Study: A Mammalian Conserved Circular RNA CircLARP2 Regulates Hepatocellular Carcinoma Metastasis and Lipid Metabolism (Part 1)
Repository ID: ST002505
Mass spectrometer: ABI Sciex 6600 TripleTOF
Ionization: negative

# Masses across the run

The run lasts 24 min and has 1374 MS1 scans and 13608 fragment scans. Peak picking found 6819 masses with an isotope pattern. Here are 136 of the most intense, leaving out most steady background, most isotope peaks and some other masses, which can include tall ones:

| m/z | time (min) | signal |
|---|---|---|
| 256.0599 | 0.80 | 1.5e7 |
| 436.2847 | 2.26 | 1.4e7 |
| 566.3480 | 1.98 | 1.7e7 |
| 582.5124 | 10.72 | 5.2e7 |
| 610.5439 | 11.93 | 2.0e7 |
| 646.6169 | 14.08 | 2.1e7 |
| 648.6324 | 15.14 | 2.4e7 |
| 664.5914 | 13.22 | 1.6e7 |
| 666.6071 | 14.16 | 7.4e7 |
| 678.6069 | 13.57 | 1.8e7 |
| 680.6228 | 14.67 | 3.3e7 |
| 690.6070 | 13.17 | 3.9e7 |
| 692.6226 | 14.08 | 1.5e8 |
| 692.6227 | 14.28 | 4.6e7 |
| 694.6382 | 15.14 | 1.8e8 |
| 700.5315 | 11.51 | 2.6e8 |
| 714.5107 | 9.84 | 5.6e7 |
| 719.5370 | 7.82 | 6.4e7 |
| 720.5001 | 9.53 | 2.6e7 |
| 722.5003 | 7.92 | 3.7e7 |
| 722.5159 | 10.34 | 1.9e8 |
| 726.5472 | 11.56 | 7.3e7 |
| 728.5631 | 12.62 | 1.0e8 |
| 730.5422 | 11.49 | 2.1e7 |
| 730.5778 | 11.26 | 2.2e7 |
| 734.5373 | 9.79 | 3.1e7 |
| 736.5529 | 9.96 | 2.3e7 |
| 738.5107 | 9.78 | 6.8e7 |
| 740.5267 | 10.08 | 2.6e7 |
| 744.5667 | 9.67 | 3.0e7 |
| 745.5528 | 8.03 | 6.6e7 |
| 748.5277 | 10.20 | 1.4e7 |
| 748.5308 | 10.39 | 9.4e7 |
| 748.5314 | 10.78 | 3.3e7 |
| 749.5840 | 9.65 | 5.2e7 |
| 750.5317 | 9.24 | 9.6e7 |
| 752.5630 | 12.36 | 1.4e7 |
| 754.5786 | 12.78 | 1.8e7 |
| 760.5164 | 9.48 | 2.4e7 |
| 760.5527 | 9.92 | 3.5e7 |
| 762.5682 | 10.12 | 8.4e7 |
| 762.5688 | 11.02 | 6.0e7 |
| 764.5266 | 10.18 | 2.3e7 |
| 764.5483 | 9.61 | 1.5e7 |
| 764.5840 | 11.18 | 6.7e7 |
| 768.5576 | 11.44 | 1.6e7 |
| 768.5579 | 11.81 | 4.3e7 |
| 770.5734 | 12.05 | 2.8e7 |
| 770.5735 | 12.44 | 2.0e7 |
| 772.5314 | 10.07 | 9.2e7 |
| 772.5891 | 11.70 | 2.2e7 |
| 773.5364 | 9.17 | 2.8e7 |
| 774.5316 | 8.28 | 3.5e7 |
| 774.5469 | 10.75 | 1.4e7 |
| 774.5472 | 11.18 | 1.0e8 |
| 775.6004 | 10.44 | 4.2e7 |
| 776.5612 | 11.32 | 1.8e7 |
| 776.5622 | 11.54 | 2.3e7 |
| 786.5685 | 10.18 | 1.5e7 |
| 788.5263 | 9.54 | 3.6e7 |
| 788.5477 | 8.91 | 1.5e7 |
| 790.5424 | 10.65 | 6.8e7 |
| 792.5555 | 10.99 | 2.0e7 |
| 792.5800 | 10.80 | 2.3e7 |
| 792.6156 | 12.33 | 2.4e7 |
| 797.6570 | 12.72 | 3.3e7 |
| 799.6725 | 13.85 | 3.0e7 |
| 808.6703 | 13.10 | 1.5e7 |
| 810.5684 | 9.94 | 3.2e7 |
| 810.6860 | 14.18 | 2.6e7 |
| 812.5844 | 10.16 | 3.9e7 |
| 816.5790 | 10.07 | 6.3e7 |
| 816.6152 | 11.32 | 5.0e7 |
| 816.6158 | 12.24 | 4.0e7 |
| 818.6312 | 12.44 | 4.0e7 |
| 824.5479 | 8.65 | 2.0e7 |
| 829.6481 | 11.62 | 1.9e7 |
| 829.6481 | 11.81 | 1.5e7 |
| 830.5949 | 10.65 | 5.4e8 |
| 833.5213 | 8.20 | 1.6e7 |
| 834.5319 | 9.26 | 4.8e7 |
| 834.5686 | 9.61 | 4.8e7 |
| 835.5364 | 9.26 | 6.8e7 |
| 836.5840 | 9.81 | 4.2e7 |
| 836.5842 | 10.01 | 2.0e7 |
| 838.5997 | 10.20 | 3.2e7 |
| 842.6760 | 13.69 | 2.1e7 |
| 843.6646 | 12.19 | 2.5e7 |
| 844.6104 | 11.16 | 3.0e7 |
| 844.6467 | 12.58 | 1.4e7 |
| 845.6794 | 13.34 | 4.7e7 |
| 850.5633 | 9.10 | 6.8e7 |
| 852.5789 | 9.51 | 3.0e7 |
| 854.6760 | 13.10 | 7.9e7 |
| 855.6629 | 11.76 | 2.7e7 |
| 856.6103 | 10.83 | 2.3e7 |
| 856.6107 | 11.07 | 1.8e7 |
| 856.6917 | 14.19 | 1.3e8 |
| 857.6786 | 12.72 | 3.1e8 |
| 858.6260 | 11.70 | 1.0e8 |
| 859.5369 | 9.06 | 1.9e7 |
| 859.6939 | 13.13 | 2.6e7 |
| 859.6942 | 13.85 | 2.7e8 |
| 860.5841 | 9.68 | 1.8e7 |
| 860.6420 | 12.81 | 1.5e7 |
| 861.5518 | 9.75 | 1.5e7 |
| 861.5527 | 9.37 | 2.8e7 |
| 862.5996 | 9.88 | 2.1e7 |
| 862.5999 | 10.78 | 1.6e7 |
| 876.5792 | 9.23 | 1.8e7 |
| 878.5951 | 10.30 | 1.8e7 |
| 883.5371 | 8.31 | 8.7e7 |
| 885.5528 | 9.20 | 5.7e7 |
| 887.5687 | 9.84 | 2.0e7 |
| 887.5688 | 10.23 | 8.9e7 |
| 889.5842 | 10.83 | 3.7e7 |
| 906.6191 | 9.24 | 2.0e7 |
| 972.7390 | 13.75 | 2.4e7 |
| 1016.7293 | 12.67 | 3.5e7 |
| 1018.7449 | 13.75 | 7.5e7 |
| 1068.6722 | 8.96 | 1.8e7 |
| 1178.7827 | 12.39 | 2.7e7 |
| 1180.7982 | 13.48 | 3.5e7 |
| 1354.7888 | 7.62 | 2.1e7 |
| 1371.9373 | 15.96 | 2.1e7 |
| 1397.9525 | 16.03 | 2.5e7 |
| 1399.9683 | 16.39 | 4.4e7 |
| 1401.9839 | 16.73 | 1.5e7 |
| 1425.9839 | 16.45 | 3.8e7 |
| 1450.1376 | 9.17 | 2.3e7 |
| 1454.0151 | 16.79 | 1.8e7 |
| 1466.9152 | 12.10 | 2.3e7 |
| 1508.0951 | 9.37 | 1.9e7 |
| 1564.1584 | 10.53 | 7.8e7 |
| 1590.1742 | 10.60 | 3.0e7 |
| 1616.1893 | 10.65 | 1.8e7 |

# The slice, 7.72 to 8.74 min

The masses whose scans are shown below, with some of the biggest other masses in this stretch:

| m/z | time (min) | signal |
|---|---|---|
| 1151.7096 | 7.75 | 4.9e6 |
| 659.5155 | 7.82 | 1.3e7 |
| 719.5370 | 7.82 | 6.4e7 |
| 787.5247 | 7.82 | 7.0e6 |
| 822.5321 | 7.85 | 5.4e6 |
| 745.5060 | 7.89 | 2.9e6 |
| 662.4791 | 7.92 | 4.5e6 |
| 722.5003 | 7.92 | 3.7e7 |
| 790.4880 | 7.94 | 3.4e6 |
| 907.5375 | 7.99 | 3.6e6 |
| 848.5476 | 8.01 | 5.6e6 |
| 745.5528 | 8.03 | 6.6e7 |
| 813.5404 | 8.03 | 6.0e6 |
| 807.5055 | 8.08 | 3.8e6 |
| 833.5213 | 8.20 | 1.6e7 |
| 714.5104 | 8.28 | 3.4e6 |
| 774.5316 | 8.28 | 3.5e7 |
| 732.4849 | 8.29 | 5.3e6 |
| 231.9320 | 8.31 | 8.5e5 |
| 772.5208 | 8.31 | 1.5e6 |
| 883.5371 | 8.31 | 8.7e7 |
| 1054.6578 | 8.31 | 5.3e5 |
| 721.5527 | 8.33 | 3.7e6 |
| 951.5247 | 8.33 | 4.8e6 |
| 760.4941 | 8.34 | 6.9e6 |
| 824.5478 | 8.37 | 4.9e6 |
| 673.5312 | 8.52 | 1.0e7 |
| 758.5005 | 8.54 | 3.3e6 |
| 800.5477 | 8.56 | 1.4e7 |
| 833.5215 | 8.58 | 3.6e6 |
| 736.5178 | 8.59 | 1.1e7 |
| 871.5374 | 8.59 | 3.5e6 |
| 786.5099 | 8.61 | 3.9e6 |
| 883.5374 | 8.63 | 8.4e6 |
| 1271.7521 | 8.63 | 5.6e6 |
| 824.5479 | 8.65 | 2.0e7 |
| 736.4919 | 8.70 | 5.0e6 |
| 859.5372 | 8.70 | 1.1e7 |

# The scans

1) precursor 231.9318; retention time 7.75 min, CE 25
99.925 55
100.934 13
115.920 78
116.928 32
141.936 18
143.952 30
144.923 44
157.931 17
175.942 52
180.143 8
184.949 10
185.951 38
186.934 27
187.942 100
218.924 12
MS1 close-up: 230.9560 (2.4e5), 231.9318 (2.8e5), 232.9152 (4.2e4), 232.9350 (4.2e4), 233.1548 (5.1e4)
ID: Reads as inorganic or metal-containing ion. Confidence 0.80.

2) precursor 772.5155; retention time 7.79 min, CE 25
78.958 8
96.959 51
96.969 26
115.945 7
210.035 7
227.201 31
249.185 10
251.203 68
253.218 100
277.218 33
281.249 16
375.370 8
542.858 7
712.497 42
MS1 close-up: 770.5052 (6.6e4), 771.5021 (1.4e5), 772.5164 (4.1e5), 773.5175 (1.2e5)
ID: Lipid: PC 32:3 (C40H74NO8P, [M+HCOO]-).
Fragment ions:
- 251.203: C16H27O2-
- 253.218: C16H29O2-
- 277.218: C18H29O2-
- 281.249: C18H33O2-

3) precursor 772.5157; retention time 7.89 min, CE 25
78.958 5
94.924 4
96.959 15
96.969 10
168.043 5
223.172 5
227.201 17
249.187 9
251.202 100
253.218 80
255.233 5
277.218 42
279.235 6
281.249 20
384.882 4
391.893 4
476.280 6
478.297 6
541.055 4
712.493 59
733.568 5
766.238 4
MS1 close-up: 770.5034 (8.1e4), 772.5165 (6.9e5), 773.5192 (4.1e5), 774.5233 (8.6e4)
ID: phosphatidylcholine; PC 16:1_16:2; C40H74NO8P; [M+HCOO]-.
Fragment ions:
- 96.969: H2O4P-
- 168.043: C4H11NO4P-
- 223.172: C14H23O2-
- 227.201: C14H27O2-
- 249.187: C16H25O2-
- 251.202: C16H27O2-
- 253.218: C16H29O2-
- 255.233: C16H31O2-
- 277.218: C18H29O2-
- 279.235: C18H31O2-
- 281.249: C18H33O2-
- 476.280: C23H43NO7P-
- 478.297: C23H45NO7P-
- 712.493: C39H71NO8P- (C2H4O2 lost)

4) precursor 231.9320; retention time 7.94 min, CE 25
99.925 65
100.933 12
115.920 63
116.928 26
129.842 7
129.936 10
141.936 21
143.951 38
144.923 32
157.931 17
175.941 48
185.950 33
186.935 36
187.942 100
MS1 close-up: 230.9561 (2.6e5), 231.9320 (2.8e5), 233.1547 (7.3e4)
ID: Reads as inorganic or metal-containing ion. Confidence 0.80.

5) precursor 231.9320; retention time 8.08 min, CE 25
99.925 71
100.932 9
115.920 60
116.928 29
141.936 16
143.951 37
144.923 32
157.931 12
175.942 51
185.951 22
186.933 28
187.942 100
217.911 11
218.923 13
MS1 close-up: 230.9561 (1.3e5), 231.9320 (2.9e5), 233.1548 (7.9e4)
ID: Reads as inorganic or metal-containing ion. Confidence 0.80.

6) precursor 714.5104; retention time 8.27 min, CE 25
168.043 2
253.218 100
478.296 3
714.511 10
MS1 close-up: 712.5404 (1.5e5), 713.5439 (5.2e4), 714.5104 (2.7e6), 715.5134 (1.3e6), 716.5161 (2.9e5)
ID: Ion C39H73NO8P-, likely [M-H]- of C39H74NO8P; structure open. Confidence 0.99. Class: Glycerophospholipids.
Candidates for C39H74NO8P [M-H]-, with the chance of each:
- CCCCCCC=CCCCCCCCC(=O)OCC(COP(=O)(O)OCCN(C)C)OC(=O)CCCCCCCC=CCCCCCC: 0.22
- other: 0.78
Fragment ions:
- 253.218: C16H29O2-
- 714.511: C39H73NO8P- precursor

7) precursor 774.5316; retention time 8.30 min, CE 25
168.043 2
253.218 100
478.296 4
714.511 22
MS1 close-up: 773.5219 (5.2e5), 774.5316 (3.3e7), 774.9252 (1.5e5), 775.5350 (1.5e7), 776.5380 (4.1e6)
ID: Level 3: PC 16:1_16:1 | C40H76NO8P | [M+HCOO]-.
Fragment ions:
- 253.218: C16H29O2-
- 478.296: C23H45NO7P-
- 714.511: C39H73NO8P- (C2H4O2 lost)

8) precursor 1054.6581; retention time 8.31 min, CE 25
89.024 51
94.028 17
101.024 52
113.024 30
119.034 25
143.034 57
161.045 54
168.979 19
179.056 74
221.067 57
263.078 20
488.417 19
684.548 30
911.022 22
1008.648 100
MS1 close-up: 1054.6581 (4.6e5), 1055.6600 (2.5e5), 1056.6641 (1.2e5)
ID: The ion is C52H96NO20-. Confidence 0.97. Class: Sphingolipids.
Fragment ions:
- 101.024: C4H5O3-
- 113.024: C5H5O3-
- 161.045: C6H9O5-
- 179.056: C6H11O6-
- 221.067: C8H13O7-
- 263.078: C10H15O8-
- 1008.648: C51H94NO18- (CH2O2 lost)

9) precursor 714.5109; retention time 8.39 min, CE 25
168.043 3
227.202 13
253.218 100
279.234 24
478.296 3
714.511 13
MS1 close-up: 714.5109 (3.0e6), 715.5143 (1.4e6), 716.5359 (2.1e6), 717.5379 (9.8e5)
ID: Appears at about the same time as scan 7, which has this ion among its fragments, so it may be a piece formed before the scan. Without that clue: The ion is C39H73NO8P-. Confidence 1.00. Class: Glycerophospholipids.
Fragment ions:
- 227.202: C14H27O2-
- 253.218: C16H29O2-
- 279.234: C18H31O2-
- 714.511: C39H73NO8P- precursor

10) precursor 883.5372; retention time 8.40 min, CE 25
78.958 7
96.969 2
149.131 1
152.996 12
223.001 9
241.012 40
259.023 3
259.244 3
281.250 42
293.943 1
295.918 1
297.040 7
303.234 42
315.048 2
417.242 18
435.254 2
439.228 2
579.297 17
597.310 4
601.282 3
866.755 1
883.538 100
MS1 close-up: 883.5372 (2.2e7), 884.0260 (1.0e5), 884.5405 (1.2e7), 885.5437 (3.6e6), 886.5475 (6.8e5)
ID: The fragments point to phosphatidylinositol: PI 18:1_20:4, C47H81O13P, [M-H]-.
Fragment ions:
- 96.969: H2O4P-
- 152.996: C3H6O5P-
- 241.012: C6H10O8P-
- 259.023: C6H12O9P-
- 259.244: C19H31-
- 281.250: C18H33O2-
- 303.234: C20H31O2-
- 417.242: C21H38O6P-
- 579.297: C27H48O11P-
- 601.282: C29H46O11P-
- 883.538: C47H80O13P- precursor

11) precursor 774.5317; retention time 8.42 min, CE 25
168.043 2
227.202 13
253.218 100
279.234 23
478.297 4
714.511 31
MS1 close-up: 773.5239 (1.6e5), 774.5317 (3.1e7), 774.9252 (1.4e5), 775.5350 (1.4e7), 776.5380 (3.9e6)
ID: Lipid: PC 16:1_16:1 (C40H76NO8P, [M+HCOO]-).
Fragment ions:
- 227.202: C14H27O2-
- 253.218: C16H29O2-
- 279.234: C18H31O2-
- 714.511: C39H73NO8P- (C2H4O2 lost)

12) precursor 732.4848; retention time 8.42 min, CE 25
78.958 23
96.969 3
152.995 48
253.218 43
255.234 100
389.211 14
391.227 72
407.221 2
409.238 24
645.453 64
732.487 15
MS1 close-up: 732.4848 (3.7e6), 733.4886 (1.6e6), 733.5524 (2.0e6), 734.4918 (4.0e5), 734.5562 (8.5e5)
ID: Lipid: PS 16:0_16:1 (C38H72NO10P, [M-H]-).
Fragment ions:
- 152.995: C3H6O5P-
- 253.218: C16H29O2-
- 255.234: C16H31O2-
- 389.211: C19H34O6P-
- 391.227: C19H36O6P-
- 409.238: C19H38O7P-
- 645.453: C35H66O8P- (C3H5NO2 lost)
- 732.487: C38H71NO10P- precursor

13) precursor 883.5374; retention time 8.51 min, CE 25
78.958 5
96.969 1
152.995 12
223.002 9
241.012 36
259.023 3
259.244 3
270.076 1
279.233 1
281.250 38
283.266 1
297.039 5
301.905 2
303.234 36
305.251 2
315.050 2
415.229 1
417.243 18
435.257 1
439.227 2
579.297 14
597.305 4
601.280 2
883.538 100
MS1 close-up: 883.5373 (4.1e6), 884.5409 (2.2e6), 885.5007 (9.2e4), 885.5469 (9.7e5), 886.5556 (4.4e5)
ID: The fragments point to phosphatidylinositol: PI 18:1_20:4, C47H81O13P, [M-H]-.
Fragment ions:
- 152.995: C3H6O5P-
- 223.002: C6H8O7P-
- 241.012: C6H10O8P-
- 259.023: C6H12O9P-
- 259.244: C19H31-
- 281.250: C18H33O2-
- 297.039: C9H14O9P-
- 303.234: C20H31O2-
- 315.050: C9H16O10P-
- 417.243: C21H38O6P-
- 439.227: C23H36O6P-
- 597.305: C27H50O12P-
- 601.280: C29H46O11P-
- 883.538: C47H80O13P- precursor

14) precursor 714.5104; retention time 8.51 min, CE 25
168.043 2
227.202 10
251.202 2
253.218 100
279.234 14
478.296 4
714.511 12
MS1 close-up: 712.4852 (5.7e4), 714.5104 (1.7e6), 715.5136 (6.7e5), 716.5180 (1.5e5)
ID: This mass peaks at the same time as that of scan 7, whose fragments include this mass, so it may be a piece formed before the scan. Going by this scan only: The ion is C39H73NO8P-. Confidence 1.00. Class: Glycerophospholipids.
Fragment ions:
- 227.202: C14H27O2-
- 253.218: C16H29O2-
- 279.234: C18H31O2-
- 714.511: C39H73NO8P- precursor

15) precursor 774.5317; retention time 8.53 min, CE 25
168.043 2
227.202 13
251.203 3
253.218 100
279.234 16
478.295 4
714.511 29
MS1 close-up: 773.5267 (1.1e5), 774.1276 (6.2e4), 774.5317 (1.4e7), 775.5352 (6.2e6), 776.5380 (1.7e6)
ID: PC 16:1_16:1, C40H76NO8P, [M+HCOO]-; phosphatidylcholine by its class-specific fragments.
Fragment ions:
- 227.202: C14H27O2-
- 253.218: C16H29O2-
- 279.234: C18H31O2-
- 478.295: C23H45NO7P-
- 714.511: C39H73NO8P- (C2H4O2 lost)

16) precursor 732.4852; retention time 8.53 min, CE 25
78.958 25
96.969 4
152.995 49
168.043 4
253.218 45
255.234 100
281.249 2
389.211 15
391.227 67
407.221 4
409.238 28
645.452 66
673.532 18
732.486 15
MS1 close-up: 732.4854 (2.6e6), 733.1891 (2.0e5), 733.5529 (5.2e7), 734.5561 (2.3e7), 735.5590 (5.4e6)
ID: Fragments are those of a phosphatidylserine. Mass fits PS 16:0_16:1, C38H72NO10P, as [M-H]-.
Fragment ions:
- 152.995: C3H6O5P-
- 253.218: C16H29O2-
- 255.234: C16H31O2-
- 389.211: C19H34O6P-
- 391.227: C19H36O6P-
- 409.238: C19H38O7P-
- 645.452: C35H66O8P- (C3H5NO2 lost)
- 732.486: C38H71NO10P- precursor

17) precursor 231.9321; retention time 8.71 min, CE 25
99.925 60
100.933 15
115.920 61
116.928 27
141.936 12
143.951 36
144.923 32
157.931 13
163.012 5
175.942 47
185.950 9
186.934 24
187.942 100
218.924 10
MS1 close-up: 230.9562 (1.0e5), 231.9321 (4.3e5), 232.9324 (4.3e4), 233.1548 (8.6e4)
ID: Reads as inorganic or metal-containing ion. Confidence 0.80.

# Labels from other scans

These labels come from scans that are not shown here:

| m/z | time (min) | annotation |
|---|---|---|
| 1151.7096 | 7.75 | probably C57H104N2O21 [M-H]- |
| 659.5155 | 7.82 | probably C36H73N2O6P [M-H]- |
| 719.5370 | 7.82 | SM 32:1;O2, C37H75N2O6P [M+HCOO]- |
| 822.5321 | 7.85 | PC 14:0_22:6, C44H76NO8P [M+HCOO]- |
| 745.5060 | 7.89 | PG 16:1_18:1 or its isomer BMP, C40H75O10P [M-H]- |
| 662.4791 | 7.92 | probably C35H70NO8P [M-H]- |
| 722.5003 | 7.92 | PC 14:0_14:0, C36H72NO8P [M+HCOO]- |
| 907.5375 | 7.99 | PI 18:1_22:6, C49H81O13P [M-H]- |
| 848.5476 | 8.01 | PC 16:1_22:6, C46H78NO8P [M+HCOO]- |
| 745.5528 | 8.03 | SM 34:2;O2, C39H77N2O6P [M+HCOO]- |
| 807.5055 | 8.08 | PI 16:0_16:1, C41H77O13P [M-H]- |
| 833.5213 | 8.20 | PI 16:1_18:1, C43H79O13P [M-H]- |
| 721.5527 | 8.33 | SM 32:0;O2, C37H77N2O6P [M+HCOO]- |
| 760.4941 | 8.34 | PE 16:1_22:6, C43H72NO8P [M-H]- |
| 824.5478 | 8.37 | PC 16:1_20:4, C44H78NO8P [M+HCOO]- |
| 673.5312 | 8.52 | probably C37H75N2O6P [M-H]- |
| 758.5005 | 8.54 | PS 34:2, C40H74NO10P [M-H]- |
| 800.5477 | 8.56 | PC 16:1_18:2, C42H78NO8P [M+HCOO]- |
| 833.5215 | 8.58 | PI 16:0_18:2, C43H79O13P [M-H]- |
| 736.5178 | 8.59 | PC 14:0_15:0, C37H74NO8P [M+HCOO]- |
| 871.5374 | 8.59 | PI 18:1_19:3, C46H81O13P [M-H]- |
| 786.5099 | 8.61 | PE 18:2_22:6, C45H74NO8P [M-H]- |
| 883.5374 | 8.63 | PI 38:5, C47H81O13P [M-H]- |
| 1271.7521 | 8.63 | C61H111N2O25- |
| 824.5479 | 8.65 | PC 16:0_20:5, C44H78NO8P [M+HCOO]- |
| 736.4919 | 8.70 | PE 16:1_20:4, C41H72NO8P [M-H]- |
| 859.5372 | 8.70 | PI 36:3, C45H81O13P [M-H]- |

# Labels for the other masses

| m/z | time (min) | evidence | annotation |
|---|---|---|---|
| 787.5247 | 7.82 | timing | probably [M+HCOO+HCOONa]- of the molecule that gives 719.5370 (SM 32:1;O2) |
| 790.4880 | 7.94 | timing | probably [M+HCOO+HCOONa]- of the molecule that gives 722.5003 (PC 14:0_14:0) |
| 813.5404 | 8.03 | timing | probably [M+HCOO+HCOONa]- of the molecule that gives 745.5528 (SM 34:2;O2) |
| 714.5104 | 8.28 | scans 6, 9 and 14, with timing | C39H73NO8P-, probably an in-source fragment of the molecule that gives 774.5316 (PC 16:1_16:1) |
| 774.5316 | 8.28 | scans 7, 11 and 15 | PC 16:1_16:1, C40H76NO8P [M+HCOO]- |
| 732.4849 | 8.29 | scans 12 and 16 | PS 16:0_16:1, C38H72NO10P [M-H]- |
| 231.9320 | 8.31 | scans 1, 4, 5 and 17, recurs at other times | probably an inorganic or metal-containing ion (perhaps background, or a peak's tail) |
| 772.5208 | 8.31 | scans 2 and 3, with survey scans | probably an isotope peak of 771.5209, and not the ion that its scan alone suggests |
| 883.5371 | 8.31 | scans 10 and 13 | PI 18:1_20:4, C47H81O13P [M-H]- |
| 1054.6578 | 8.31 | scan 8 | C52H96NO20- |
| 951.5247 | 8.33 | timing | probably [M-H+HCOONa]- of the molecule that gives 883.5371 (PI 18:1_20:4) |

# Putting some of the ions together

- At 7.82 min, 2 masses probably come from one molecule, SM 32:1;O2 (C37H75N2O6P): 719.5370 [M+HCOO]- and 787.5247 [M+HCOO+HCOONa]-.
- At 7.92 min, 2 masses probably come from one molecule, PC 14:0_14:0 (C36H72NO8P): 722.5003 [M+HCOO]- and 790.4880 [M+HCOO+HCOONa]-.
- At 8.03 min, 2 masses probably come from one molecule, SM 34:2;O2 (C39H77N2O6P): 745.5528 [M+HCOO]- and 813.5404 [M+HCOO+HCOONa]-.
- At 8.28 min, 2 masses probably come from one molecule, PC 16:1_16:1 (C40H76NO8P): 774.5316 [M+HCOO]- and 714.5104 fragment.
- At 8.31 min, 2 masses probably come from one molecule, PI 18:1_20:4 (C47H81O13P): 883.5371 [M-H]- and 951.5247 [M-H+HCOONa]-.